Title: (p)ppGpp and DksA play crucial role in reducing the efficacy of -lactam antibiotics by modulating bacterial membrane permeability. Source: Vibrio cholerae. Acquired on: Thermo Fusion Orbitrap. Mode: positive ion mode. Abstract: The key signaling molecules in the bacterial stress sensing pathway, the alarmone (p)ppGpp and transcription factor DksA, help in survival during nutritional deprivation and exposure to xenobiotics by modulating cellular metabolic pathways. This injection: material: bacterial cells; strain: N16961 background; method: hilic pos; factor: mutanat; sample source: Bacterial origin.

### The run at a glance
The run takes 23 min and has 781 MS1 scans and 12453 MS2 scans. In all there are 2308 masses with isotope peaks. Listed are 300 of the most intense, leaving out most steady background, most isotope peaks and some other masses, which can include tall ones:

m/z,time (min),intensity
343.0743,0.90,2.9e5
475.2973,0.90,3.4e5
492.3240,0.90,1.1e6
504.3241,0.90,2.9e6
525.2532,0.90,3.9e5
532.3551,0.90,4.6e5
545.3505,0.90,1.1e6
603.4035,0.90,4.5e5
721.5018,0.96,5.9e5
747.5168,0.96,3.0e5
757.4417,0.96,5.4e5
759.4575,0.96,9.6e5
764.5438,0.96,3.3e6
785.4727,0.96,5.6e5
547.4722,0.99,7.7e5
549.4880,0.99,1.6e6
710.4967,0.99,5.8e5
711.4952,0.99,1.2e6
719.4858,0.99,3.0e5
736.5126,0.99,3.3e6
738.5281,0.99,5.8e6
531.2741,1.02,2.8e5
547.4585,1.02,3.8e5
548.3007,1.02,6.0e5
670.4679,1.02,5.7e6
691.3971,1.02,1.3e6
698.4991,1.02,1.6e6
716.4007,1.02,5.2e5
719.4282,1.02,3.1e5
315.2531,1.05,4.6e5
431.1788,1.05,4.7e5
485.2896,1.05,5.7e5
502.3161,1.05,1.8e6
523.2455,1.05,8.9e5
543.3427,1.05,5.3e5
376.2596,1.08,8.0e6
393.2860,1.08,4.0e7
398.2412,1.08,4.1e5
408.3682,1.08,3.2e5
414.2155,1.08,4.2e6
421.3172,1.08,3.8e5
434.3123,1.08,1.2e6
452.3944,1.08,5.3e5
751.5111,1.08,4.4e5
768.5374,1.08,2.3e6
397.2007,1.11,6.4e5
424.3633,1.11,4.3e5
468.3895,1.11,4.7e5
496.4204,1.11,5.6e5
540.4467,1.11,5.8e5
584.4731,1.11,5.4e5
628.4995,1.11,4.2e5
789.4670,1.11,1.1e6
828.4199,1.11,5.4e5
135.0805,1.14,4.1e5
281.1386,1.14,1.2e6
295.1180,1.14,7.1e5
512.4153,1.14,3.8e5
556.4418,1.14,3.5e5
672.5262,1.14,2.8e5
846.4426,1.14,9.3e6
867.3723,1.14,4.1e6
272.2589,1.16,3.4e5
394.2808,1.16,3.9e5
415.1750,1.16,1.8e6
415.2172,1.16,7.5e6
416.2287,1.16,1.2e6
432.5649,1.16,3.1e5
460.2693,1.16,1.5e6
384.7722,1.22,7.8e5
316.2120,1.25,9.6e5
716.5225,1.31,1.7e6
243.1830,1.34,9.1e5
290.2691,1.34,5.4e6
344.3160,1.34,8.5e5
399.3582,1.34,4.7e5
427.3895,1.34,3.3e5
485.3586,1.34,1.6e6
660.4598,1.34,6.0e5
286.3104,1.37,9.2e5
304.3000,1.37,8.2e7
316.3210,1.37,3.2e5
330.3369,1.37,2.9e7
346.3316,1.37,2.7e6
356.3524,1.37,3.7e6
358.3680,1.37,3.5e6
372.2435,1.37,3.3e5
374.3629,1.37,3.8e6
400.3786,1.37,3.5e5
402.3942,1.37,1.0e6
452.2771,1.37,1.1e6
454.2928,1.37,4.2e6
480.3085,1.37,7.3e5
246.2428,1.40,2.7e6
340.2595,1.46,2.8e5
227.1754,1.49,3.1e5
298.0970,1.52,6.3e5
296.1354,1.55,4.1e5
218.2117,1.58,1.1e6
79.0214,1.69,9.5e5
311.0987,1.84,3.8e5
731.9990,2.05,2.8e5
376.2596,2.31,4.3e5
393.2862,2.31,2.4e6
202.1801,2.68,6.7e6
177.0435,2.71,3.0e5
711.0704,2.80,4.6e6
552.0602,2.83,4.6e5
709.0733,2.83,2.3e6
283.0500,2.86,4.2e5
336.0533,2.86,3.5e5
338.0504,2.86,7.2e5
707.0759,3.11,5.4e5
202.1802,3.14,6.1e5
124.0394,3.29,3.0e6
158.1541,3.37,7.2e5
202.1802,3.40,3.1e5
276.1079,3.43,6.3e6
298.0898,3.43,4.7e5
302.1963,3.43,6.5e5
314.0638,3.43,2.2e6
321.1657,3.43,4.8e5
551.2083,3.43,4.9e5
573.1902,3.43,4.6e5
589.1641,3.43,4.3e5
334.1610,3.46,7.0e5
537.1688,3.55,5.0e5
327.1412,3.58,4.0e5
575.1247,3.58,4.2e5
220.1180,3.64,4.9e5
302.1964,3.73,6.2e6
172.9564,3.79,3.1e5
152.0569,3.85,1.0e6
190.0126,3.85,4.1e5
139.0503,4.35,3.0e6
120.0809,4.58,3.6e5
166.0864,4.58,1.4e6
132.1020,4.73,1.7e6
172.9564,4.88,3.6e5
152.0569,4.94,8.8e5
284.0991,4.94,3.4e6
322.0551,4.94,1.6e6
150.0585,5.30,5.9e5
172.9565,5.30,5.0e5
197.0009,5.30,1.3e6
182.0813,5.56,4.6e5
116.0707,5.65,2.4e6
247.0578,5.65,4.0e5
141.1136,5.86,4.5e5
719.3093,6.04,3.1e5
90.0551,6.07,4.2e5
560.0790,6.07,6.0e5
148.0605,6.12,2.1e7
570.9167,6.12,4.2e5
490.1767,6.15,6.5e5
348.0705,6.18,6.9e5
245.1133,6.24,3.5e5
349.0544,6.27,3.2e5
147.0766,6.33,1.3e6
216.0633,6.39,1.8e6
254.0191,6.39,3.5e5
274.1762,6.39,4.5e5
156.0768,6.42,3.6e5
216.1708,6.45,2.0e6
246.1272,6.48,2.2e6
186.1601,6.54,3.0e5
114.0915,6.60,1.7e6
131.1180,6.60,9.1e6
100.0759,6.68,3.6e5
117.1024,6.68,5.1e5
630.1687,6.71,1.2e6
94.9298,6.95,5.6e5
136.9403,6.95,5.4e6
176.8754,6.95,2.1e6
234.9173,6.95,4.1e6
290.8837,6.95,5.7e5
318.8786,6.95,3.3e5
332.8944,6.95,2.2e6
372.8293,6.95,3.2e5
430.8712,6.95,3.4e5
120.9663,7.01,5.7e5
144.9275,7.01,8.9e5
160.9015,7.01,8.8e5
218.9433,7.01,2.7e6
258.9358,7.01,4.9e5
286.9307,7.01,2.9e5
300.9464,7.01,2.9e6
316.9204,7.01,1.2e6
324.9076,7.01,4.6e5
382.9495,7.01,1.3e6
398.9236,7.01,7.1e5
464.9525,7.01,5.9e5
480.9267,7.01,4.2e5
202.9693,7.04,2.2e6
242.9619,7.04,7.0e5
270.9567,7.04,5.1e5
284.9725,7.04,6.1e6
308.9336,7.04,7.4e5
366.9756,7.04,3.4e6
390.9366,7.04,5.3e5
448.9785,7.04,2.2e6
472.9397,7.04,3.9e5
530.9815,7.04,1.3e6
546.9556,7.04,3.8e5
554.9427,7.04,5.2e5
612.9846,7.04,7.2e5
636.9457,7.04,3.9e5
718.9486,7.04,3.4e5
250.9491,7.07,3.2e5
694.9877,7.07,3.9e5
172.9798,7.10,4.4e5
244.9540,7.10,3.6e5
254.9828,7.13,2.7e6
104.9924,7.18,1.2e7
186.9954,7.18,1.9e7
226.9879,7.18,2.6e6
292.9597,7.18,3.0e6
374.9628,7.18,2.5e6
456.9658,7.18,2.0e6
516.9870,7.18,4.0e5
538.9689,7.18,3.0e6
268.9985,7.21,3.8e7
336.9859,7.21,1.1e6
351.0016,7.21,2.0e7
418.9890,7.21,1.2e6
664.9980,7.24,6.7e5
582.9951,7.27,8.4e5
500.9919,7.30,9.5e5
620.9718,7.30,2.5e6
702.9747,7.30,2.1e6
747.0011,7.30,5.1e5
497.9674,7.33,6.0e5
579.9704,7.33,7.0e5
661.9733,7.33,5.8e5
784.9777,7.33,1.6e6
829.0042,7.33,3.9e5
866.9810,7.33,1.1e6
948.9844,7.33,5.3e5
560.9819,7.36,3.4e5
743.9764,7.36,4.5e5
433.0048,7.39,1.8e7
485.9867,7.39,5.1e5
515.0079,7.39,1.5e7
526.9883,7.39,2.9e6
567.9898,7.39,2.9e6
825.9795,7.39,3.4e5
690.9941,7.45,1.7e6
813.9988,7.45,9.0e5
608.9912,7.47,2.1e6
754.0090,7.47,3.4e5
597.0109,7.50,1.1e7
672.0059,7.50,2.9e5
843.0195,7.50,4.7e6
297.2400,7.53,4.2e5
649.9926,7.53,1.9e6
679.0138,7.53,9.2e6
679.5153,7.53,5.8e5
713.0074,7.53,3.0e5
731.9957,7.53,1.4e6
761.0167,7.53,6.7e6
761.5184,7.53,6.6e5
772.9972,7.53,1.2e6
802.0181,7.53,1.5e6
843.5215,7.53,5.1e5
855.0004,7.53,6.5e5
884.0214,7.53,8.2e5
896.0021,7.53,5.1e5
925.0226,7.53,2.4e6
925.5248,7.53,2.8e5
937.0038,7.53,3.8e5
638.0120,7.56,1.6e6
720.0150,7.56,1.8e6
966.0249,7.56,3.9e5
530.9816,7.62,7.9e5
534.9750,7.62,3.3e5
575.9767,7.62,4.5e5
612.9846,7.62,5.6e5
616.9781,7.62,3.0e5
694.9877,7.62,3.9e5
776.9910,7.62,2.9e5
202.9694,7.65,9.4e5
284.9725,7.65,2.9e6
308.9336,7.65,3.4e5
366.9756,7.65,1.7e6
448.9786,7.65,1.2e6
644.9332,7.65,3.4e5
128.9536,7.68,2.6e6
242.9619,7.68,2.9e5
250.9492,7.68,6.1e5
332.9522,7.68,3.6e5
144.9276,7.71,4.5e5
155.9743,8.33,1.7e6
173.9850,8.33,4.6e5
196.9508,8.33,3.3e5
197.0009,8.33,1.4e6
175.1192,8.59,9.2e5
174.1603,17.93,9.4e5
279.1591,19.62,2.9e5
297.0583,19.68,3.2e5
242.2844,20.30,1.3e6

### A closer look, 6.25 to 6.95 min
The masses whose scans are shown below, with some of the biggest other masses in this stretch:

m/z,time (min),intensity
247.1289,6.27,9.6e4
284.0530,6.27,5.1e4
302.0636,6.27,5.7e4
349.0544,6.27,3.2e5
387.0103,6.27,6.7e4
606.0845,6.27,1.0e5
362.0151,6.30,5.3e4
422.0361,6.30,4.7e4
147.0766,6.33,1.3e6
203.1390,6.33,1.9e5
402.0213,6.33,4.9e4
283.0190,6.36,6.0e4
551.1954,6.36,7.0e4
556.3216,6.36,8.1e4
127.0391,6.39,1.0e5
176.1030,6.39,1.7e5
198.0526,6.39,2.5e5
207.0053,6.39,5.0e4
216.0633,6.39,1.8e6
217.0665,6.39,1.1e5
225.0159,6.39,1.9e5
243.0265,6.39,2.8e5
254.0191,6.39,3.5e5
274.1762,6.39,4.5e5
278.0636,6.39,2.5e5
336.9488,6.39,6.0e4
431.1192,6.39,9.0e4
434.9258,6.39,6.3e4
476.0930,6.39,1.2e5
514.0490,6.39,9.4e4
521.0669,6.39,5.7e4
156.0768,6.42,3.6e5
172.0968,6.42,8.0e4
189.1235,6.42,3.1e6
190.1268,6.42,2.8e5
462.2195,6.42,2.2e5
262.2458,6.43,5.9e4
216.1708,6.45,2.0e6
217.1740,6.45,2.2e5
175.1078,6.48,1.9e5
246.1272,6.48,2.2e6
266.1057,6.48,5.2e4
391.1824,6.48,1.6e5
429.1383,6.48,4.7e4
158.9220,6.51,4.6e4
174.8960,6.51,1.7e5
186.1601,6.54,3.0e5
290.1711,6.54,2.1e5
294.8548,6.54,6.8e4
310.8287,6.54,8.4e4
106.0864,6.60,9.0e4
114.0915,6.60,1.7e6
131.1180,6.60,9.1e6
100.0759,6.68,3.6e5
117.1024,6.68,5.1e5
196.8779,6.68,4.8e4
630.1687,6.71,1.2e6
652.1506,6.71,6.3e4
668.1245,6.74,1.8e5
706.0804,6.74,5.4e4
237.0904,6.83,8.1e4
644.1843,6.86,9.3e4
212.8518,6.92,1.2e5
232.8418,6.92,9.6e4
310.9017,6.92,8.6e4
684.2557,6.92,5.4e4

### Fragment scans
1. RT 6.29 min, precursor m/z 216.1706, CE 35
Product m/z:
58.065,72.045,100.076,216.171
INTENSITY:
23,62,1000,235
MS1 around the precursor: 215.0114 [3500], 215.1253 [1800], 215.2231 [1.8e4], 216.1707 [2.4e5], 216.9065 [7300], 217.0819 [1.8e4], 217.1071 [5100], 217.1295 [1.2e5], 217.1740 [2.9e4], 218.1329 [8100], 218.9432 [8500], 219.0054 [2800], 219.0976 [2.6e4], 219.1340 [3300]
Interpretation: Ion formula C10H22N3O2+; adduct and structure open.
Peak assignments:
- 72.045 C3H6NO+
- 100.076 C5H10NO+
- 216.171 precursor

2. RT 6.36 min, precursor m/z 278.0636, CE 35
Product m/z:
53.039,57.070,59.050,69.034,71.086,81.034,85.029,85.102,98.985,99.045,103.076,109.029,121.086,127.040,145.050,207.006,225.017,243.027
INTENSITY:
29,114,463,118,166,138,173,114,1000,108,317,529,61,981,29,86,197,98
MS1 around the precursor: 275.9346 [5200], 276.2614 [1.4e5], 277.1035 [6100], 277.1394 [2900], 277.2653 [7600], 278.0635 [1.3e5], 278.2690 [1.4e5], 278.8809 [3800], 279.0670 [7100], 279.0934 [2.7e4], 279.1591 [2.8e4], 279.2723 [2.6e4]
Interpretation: Likely formula C6H13O9P ([M+NH4]+, ion C6H17NO9P+). Class: Organooxygen compounds.
Peak assignments:
- 57.070 C4H9+
- 59.050 C3H7O+
- 69.034 C4H5O+
- 71.086 C5H11+
- 81.034 C5H5O+
- 85.029 C4H5O2+
- 85.102 C6H13+
- 98.985 H4O4P+
- 99.045 C5H7O2+
- 103.076 C5H11O2+
- 109.029 C6H5O2+
- 121.086 C5H13O3+
- 127.040 C6H7O3+
- 207.006 C6H8O6P+
- 225.017 C6H10O7P+
- 243.027 C6H12O8P+
Ranked candidates for C6H13O9P [M+NH4]+:
- 46% Glucose 6-phosphate, O=P(O)(O)OCC1OC(O)C(O)C(O)C1O
- 54% something else

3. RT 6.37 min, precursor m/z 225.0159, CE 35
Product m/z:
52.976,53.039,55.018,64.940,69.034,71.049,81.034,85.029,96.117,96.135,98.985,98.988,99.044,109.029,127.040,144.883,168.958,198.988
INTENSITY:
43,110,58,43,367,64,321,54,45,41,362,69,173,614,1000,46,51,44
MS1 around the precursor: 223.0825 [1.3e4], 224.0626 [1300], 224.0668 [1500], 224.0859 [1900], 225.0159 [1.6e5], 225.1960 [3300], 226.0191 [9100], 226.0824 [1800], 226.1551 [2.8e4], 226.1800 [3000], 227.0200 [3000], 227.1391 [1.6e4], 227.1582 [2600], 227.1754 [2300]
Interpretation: Comes out with scan 2, and the two masses fit one molecule, C6H13O9P, as [M+NH4]+ there and [M+H-2H2O]+ here. The ion is then C6H10O7P+.
Peak assignments:
- 53.039 C4H5+
- 55.018 C3H3O+
- 69.034 C4H5O+
- 71.049 C4H7O+
- 81.034 C5H5O+
- 85.029 C4H5O2+
- 98.985 H4O4P+
- 99.044 C5H7O2+
- 109.029 C6H5O2+
- 127.040 C6H7O3+

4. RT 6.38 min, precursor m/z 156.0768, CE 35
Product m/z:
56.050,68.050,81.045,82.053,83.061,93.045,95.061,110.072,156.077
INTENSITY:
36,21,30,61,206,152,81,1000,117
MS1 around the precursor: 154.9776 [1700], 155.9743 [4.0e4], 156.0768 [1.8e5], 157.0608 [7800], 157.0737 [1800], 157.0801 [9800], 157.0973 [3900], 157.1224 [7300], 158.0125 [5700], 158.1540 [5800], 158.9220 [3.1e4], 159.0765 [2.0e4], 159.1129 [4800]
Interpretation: [M+H]+ of histidine (C6H9N3O2); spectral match. NC(Cc1cnc[nH]1)C(=O)O. Belongs to Organic acids and derivatives > Carboxylic acids and derivatives.
Peak assignments:
- 56.050 C3H6N+
- 68.050 C4H6N+
- 81.045 C4H5N2+ (piece *Cc1cnc[nH]1)
- 83.061 C4H7N2+ (piece *Cc1cnc[nH]1)
- 93.045 C5H5N2+
- 95.061 C5H7N2+
- 110.072 C5H8N3+ histidine immonium
- 156.077 precursor

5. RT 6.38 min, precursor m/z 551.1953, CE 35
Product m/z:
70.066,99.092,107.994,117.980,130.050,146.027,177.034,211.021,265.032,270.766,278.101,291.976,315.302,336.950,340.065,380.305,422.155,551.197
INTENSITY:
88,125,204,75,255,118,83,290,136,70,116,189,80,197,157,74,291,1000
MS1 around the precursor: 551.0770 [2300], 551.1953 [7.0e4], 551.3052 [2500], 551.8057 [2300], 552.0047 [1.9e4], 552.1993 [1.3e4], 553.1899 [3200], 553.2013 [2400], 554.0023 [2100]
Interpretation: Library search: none. No formula scored well. Losses from the precursor: C5H7NO3 to 422.155.

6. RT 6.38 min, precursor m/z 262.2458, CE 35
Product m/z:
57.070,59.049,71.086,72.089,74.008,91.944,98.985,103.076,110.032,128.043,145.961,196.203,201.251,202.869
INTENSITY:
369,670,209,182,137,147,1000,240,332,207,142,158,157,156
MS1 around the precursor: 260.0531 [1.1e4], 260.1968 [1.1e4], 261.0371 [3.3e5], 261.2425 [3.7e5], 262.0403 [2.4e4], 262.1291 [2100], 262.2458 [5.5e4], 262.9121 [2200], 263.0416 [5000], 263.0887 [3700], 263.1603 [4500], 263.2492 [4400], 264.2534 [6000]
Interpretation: Ion formula C15H33O3+; adduct and structure open. The selected precursor is its M+1 isotope peak.

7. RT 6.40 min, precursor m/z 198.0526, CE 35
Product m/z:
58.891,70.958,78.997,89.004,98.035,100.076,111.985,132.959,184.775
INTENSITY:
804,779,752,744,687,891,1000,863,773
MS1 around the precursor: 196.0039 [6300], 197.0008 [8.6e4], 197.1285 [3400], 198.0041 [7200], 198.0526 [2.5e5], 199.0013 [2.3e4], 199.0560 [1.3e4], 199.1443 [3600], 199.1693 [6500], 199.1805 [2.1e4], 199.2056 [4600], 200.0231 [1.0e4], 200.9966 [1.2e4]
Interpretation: Best ion formula, uncertain: C5H13NO5P+. Another ion of the same compound would help confirm this. Much of the strong signal is not assigned to this ion.

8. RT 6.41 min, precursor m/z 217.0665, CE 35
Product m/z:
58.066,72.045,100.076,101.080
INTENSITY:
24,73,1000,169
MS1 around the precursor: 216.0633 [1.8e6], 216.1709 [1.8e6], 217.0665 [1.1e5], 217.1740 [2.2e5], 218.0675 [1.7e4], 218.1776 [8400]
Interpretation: Likely formula C5H14NO6P ([M+H]+, ion C5H15NO6P+). The selected precursor is its M+1 isotope peak. The spectrum may be mixed.

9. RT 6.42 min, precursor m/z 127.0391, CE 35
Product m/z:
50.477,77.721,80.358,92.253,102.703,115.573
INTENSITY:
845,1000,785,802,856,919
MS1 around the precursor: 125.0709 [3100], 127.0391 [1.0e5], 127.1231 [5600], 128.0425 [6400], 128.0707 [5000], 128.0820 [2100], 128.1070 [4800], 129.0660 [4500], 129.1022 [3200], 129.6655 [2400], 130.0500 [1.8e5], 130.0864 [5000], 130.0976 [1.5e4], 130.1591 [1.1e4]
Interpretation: Ion formula C6H7O3+; adduct and structure open. May be an in-source fragment. Much of the strong signal is not assigned to this ion.

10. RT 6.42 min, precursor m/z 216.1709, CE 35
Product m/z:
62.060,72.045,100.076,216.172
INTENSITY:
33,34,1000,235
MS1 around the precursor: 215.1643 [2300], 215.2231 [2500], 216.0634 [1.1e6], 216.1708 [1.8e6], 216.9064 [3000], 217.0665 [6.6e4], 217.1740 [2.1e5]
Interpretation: Ion formula C10H22N3O2+; adduct and structure open.
Peak assignments:
- 100.076 C5H10NO+
- 216.172 precursor

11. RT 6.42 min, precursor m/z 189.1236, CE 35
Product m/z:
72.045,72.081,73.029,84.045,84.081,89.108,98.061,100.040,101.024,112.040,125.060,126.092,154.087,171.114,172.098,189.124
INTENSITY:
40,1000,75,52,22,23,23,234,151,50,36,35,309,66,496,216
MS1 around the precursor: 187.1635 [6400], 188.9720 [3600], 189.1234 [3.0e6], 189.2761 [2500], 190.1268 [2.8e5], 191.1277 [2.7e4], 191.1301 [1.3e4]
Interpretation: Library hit: NCCCCNC(=O)CCC(=O)O; C8H16N2O3; [M+H]+.
Peak assignments:
- 72.045 C3H6NO+
- 72.081 C4H10N+ (piece *CCCCN)
- 73.029 C3H5O2+
- 84.045 C4H6NO+
- 98.061 C5H8NO+
- 100.040 C4H6NO2+
- 101.024 C4H5O3+ (piece *C(=O)CCC(=O)O)
- 112.040 C5H6NO2+
- 125.060 C7H9O2+
- 126.092 C7H12NO+
- 154.087 C8H12NO2+
- 172.098 C8H14NO3+
- 189.124 precursor

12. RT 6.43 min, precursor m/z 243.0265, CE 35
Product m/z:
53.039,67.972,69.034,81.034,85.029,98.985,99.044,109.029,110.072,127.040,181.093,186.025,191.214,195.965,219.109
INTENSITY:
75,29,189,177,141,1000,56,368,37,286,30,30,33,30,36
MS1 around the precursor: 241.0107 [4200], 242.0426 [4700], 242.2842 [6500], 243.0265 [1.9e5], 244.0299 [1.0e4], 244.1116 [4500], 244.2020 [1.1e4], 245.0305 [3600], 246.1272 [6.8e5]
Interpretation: Elutes with scan 2, and the two masses fit one molecule, C6H13O9P, as [M+NH4]+ there and [M+H-H2O]+ here. So this ion is probably C6H12O8P+.
Peak assignments:
- 53.039 C4H5+
- 69.034 C4H5O+
- 81.034 C5H5O+
- 85.029 C4H5O2+
- 98.985 H4O4P+
- 99.044 C5H7O2+
- 109.029 C6H5O2+
- 127.040 C6H7O3+

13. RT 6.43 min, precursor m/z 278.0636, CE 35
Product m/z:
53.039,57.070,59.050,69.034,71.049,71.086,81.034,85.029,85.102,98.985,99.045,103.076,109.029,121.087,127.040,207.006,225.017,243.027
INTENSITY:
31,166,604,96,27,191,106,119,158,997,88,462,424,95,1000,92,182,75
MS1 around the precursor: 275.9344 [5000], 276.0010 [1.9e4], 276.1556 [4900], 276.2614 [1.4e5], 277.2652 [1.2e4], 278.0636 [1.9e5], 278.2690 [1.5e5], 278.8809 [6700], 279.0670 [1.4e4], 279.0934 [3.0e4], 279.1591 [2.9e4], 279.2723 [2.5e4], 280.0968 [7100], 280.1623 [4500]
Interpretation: Likely formula C6H13O9P ([M+NH4]+, ion C6H17NO9P+).
Peak assignments:
- 57.070 C4H9+
- 59.050 C3H7O+
- 69.034 C4H5O+
- 71.086 C5H11+
- 81.034 C5H5O+
- 85.029 C4H5O2+
- 85.102 C6H13+
- 98.985 H4O4P+
- 99.045 C5H7O2+
- 103.076 C5H11O2+
- 109.029 C6H5O2+
- 121.087 C5H13O3+
- 127.040 C6H7O3+
- 207.006 C6H8O6P+
- 225.017 C6H10O7P+
- 243.027 C6H12O8P+
Ranked candidates for C6H13O9P [M+NH4]+:
- 46% Glucose 6-phosphate, O=P(O)(O)OCC1OC(O)C(O)C(O)C1O
- 54% something else

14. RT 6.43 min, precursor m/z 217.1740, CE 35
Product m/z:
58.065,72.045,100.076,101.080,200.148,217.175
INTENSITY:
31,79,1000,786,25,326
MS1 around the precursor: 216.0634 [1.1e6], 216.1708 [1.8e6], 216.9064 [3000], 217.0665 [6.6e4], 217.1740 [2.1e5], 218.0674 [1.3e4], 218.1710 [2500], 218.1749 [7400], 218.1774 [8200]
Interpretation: Tentatively N-[3-(3-acetamidopropylamino)propyl]acetamide, CC(=O)NCCCNCCCNC(C)=O (C10H21N3O2, [M+H]+). The selected precursor is its M+1 isotope peak.

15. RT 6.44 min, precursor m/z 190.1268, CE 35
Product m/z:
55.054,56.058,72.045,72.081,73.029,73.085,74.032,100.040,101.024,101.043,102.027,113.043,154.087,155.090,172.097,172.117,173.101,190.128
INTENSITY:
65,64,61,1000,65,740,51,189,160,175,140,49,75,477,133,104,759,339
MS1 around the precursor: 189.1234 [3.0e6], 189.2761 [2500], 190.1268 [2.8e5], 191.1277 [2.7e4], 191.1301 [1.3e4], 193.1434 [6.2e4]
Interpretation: Ion formula C8H17N2O3+; adduct and structure open. The selected precursor is its M+1 isotope peak.

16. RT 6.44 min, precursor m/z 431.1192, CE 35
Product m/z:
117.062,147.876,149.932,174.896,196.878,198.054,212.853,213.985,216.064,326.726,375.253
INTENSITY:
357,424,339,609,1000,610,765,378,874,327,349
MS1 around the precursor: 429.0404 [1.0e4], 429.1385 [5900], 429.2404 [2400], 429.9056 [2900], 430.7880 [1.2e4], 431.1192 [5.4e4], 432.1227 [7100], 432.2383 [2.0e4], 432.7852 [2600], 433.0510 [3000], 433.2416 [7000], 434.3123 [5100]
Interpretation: Best ion formula, uncertain: C10H29N2O12P2+. A better scan would help confirm this. Much of the strong signal is not assigned to this ion.

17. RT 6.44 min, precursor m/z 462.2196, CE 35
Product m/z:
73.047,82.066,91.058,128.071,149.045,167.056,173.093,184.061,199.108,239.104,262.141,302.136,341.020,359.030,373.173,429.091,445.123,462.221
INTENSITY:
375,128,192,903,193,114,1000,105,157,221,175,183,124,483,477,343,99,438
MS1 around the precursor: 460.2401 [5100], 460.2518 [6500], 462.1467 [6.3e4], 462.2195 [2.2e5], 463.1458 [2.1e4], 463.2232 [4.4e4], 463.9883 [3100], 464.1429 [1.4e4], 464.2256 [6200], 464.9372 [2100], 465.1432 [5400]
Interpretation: Tentatively Ala-gamma-Glu-meso-Dap-Ala, CC(N)C(=O)NC(CCC(=O)NC(CCCC(N)C(=O)O)C(=O)NC(C)C(=O)O)C(=O)O or a related isomer (C18H31N5O9, [M+H]+). Class: Carboxylic acids and derivatives.
Peak assignments:
- 82.066 C5H8N+
- 128.071 C6H10NO2+
- 149.045 C5H9O5+
- 167.056 C5H11O6+
- 173.093 C7H13N2O3+
- 184.061 C8H10NO4+
- 199.108 C9H15N2O3+
- 239.104 C11H15N2O4+
- 262.141 C10H20N3O5+
- 302.136 C12H20N3O6+
- 373.173 C15H25N4O7+
- 462.221 precursor

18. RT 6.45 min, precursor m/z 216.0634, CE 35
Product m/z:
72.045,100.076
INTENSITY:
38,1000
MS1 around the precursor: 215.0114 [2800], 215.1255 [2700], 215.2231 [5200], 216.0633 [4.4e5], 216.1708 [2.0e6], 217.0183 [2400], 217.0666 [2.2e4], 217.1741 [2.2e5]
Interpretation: Likely formula C5H14NO6P ([M+H]+, ion C5H15NO6P+). The spectrum may be mixed.
Peak assignments:
- 100.076 C5H10NO+
Ranked candidates for C5H14NO6P [M+H]+:
- 39% CC(NCCOP(=O)(O)O)C(O)O
- 19% glycerol-3-phosphoethanolamine, NCCOP(=O)(O)OCC(O)CO
- 3% glycerylphosphorylethanolamine, O=P(O)(O)N(CCO)CC(O)CO
- 39% something else

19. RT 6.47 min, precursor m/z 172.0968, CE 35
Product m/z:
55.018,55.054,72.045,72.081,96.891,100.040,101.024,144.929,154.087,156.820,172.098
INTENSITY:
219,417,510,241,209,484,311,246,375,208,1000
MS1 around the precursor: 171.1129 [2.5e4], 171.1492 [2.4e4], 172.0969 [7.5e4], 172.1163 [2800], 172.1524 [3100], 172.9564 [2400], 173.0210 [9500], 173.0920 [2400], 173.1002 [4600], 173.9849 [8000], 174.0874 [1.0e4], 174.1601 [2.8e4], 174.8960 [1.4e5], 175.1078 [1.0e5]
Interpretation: Comes out with scan 11, and the two masses fit one molecule, C8H16N2O3, as [M+H]+ there and [M+H-NH3]+ here. So this ion is probably C8H14NO3+.
Peak assignments:
- 55.018 C3H3O+
- 55.054 C4H7+
- 72.045 C3H6NO+
- 72.081 C4H10N+
- 100.040 C4H6NO2+
- 101.024 C4H5O3+
- 154.087 C8H12NO2+
- 172.098 precursor

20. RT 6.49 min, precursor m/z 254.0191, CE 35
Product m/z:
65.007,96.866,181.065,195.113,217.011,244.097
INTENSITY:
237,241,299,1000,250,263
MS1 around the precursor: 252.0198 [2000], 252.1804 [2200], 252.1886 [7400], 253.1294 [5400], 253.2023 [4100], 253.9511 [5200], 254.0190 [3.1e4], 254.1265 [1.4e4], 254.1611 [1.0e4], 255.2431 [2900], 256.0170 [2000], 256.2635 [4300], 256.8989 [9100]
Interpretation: Elutes with scan 18, and together they fit one molecule, C5H14NO6P, as [M+H]+ there and [M+K]+ here. So this ion is probably C5H14KNO6P+.

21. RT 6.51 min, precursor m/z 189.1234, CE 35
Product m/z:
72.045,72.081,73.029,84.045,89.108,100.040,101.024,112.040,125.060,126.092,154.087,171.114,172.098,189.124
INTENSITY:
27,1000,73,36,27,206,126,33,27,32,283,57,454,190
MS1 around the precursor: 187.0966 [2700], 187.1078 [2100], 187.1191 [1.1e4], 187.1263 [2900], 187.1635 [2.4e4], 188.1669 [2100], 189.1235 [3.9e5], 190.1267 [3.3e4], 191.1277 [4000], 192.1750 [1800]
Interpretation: C8H16N2O3, [M+H]+, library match (level 2). SMILES NCCCCNC(=O)CCC(=O)O Regioisomers cannot be ruled out by MS2.
Peak assignments:
- 72.045 C3H6NO+
- 72.081 C4H10N+ (piece *CCCCN)
- 73.029 C3H5O2+
- 84.045 C4H6NO+
- 100.040 C4H6NO2+
- 101.024 C4H5O3+ (piece *C(=O)CCC(=O)O)
- 112.040 C5H6NO2+
- 125.060 C7H9O2+
- 126.092 C7H12NO+
- 154.087 C8H12NO2+
- 172.098 C8H14NO3+
- 189.124 precursor

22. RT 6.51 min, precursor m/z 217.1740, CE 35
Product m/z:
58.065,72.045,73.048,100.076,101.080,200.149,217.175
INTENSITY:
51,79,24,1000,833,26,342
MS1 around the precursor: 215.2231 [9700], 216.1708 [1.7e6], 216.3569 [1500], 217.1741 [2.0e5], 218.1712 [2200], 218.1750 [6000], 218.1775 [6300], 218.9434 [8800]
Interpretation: Tentatively N-[3-(3-acetamidopropylamino)propyl]acetamide, CC(=O)NCCCNCCCNC(C)=O (C10H21N3O2, [M+H]+). The selected precursor is its M+1 isotope peak.

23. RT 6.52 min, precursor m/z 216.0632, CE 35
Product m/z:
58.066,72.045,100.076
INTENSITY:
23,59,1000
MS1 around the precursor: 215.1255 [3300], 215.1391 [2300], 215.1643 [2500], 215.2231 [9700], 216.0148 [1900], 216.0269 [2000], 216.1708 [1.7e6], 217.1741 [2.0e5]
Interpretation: Likely formula C5H14NO6P ([M+H]+, ion C5H15NO6P+). The spectrum may be mixed.
Peak assignments:
- 72.045 C3H6NO+
- 100.076 C5H10NO+
Ranked candidates for C5H14NO6P [M+H]+:
- 39% CC(NCCOP(=O)(O)O)C(O)O
- 19% glycerol-3-phosphoethanolamine, NCCOP(=O)(O)OCC(O)CO
- 3% glycerylphosphorylethanolamine, O=P(O)(O)N(CCO)CC(O)CO
- 39% something else

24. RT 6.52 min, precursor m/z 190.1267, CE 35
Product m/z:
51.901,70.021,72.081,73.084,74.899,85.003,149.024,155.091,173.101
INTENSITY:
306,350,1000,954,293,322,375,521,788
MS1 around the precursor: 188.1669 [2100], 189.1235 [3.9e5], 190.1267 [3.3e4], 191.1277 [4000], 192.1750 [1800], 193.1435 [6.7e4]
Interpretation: Ion formula C8H17N2O3+; adduct and structure open. The selected precursor is its M+1 isotope peak.

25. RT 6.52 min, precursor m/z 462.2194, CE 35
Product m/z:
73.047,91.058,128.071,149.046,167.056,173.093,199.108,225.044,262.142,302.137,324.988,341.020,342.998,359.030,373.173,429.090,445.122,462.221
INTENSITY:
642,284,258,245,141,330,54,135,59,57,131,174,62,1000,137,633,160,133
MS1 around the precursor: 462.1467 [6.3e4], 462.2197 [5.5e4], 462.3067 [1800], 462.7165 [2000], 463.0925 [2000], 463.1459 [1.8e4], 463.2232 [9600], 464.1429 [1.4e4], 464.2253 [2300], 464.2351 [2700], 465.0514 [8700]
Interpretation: Reads as siloxane background ion. The spectrum may be mixed.

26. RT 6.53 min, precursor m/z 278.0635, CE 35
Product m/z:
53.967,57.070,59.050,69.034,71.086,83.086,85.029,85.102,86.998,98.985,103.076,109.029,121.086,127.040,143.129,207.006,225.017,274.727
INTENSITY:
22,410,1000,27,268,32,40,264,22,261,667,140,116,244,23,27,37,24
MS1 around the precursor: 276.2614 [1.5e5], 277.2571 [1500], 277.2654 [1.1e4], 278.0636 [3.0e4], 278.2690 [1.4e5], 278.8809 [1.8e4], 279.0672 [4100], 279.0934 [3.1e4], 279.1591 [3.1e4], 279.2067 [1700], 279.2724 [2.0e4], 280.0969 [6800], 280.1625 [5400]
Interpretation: Likely formula C6H13O9P ([M+NH4]+, ion C6H17NO9P+).
Peak assignments:
- 57.070 C4H9+
- 59.050 C3H7O+
- 71.086 C5H11+
- 85.102 C6H13+
- 98.985 H4O4P+
- 103.076 C5H11O2+
- 109.029 C6H5O2+
- 121.086 C5H13O3+
- 127.040 C6H7O3+
Ranked candidates for C6H13O9P [M+NH4]+:
- 45% Glucose 6-phosphate, O=P(O)(O)OCC1OC(O)C(O)C(O)C1O
- 55% something else

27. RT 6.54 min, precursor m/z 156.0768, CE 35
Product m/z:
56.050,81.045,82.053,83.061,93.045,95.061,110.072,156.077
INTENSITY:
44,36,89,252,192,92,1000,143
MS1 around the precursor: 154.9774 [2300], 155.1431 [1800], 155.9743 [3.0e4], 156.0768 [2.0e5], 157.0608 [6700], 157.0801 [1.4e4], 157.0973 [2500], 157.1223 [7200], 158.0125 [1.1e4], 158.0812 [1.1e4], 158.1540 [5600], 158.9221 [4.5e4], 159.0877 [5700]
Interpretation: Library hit: histidine; C6H9N3O2; [M+H]+; NC(Cc1cnc[nH]1)C(=O)O. Compound class: Organic acids and derivatives > Carboxylic acids and derivatives.
Peak assignments:
- 56.050 C3H6N+
- 81.045 C4H5N2+ (piece *Cc1cnc[nH]1)
- 83.061 C4H7N2+ (piece *Cc1cnc[nH]1)
- 93.045 C5H5N2+
- 95.061 C5H7N2+
- 110.072 C5H8N3+ histidine immonium
- 156.077 precursor

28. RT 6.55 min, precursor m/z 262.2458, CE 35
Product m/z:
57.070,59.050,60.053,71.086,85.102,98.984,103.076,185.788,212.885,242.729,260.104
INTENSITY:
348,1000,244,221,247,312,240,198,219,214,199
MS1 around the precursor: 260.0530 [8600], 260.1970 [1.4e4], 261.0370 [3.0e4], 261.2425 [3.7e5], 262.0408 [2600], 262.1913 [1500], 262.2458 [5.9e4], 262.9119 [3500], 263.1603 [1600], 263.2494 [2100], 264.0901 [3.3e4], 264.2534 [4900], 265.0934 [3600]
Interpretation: Tentatively 1-[2-(2-methoxyethoxy)ethoxy]decane, CCCCCCCCCCOCCOCCOC or a related isomer (C15H32O3, [M+H]+). Class: Organooxygen compounds. The selected precursor is its M+1 isotope peak.

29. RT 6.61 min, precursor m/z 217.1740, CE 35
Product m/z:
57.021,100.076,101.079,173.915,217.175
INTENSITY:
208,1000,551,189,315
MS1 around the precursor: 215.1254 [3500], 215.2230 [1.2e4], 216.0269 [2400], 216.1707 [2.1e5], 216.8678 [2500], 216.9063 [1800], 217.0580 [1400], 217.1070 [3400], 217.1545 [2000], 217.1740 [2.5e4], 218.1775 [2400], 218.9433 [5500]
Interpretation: Tentatively N-[3-(3-acetamidopropylamino)propyl]acetamide, CC(=O)NCCCNCCCNC(C)=O (C10H21N3O2, [M+H]+). The selected precursor is its M+1 isotope peak.

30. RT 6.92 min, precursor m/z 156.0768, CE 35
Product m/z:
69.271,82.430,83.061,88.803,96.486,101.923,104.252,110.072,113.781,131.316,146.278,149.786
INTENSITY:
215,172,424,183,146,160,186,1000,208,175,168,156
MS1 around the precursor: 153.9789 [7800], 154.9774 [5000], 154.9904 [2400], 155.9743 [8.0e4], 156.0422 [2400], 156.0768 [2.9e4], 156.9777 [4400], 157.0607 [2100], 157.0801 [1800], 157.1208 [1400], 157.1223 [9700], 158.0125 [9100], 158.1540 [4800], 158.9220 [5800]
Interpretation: Likely formula C6H9N3O2 ([M+H]+, ion C6H10N3O2+). Much of the strong signal is not assigned to this ion. The spectrum may be mixed.

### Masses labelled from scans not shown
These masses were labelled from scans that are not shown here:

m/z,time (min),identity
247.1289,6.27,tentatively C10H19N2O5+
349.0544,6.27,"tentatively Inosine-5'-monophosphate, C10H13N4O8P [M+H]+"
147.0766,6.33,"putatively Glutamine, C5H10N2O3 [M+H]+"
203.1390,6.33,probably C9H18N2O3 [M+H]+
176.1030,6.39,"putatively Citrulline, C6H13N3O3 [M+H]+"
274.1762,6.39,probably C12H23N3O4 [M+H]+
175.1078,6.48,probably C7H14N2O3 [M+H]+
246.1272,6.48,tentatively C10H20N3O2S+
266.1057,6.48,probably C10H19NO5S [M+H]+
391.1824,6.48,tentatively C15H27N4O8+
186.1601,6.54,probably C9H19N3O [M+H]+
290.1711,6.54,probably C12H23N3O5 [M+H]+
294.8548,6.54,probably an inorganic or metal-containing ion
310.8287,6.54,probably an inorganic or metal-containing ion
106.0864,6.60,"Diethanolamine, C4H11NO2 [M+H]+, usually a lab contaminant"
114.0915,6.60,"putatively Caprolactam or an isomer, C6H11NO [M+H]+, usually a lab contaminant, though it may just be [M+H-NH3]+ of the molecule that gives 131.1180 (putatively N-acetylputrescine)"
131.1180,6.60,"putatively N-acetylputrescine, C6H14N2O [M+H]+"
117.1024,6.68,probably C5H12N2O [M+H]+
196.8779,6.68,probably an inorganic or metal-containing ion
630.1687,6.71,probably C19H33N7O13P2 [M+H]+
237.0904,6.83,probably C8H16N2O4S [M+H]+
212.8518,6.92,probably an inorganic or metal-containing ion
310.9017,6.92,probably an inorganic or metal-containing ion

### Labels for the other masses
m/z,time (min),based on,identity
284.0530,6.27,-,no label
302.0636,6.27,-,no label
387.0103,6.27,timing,probably [M+K]+ of the molecule that gives 349.0544 (tentatively Inosine-5'-monophosphate)
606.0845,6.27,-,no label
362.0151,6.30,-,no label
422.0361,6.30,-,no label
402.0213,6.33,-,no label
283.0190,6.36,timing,probably [M+Na]+ of the molecule that gives 278.0636 (C6H13O9P)
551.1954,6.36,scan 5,no label
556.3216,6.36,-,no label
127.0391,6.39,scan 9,probably C6H7O3+ (the spectrum may be mixed)
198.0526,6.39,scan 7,tentatively C5H13NO5P+ (the spectrum may be mixed)
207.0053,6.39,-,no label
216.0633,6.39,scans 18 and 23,probably C5H14NO6P [M+H]+ (the spectrum may be mixed)
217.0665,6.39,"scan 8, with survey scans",probably an isotope peak of 216.0633
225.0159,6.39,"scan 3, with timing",probably [M+H-2H2O]+ of the molecule that gives 278.0636 (C6H13O9P)
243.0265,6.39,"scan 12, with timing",probably [M+H-H2O]+ of the molecule that gives 278.0636 (C6H13O9P)
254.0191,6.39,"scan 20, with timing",probably [M+K]+ of the molecule that gives 216.0633 (C5H14NO6P)
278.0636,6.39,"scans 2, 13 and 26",probably C6H13O9P [M+NH4]+
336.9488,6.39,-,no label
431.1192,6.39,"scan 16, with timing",probably [2M+H]+ of the molecule that gives 216.0633 (C5H14NO6P)
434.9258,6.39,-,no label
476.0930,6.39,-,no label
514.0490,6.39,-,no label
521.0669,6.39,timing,probably [2M+H]+ of the molecule that gives 278.0636 (C6H13O9P)
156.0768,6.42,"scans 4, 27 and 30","putatively histidine, C6H9N3O2 [M+H]+"
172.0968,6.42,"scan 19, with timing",probably [M+H-NH3]+ of the molecule that gives 189.1235 (putatively NCCCCNC(=O)CCC(=O)O)
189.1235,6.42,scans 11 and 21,"putatively NCCCCNC(=O)CCC(=O)O, C8H16N2O3 [M+H]+"
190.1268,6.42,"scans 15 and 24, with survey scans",probably an isotope peak of 189.1235
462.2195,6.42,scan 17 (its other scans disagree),"tentatively Ala-gamma-Glu-meso-Dap-Ala or an isomer, C18H31N5O9 [M+H]+"
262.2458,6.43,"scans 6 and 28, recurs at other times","perhaps an isotope peak of C15H33O3+ (perhaps background, or a peak's tail)"
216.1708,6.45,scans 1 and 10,C10H22N3O2+
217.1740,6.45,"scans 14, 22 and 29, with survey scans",probably an isotope peak of 216.1708
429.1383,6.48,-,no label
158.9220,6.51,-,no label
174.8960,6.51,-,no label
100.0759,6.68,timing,probably [M+H-NH3]+ of the molecule that gives 117.1024 (C5H12N2O)
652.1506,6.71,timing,probably [M+Na]+ of the molecule that gives 630.1687 (C19H33N7O13P2)
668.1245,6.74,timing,probably [M+K]+ of the molecule that gives 630.1687 (C19H33N7O13P2)
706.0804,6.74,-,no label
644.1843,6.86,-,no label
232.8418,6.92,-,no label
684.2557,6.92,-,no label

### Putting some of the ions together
- At 6.27 min, 2 masses probably come from one molecule, tentatively Inosine-5'-monophosphate (C10H13N4O8P): 349.0544 [M+H]+ and 387.0103 [M+K]+.
- At 6.39 min, 3 masses probably come from one molecule, C5H14NO6P: 216.0633 [M+H]+, 254.0191 [M+K]+ and 431.1192 [2M+H]+.
- At 6.39 min, 5 masses probably come from one molecule, C6H13O9P: 278.0636 [M+NH4]+, 283.0190 [M+Na]+, 243.0265 [M+H-H2O]+, 225.0159 [M+H-2H2O]+ and 521.0669 [2M+H]+.
- At 6.42 min, 2 masses probably come from one molecule, putatively NCCCCNC(=O)CCC(=O)O (C8H16N2O3): 189.1235 [M+H]+ and 172.0968 [M+H-NH3]+.
- At 6.68 min, 2 masses probably come from one molecule, C5H12N2O: 117.1024 [M+H]+ and 100.0759 [M+H-NH3]+.
- At 6.71 min, 3 masses probably come from one molecule, C19H33N7O13P2: 630.1687 [M+H]+, 652.1506 [M+Na]+ and 668.1245 [M+K]+.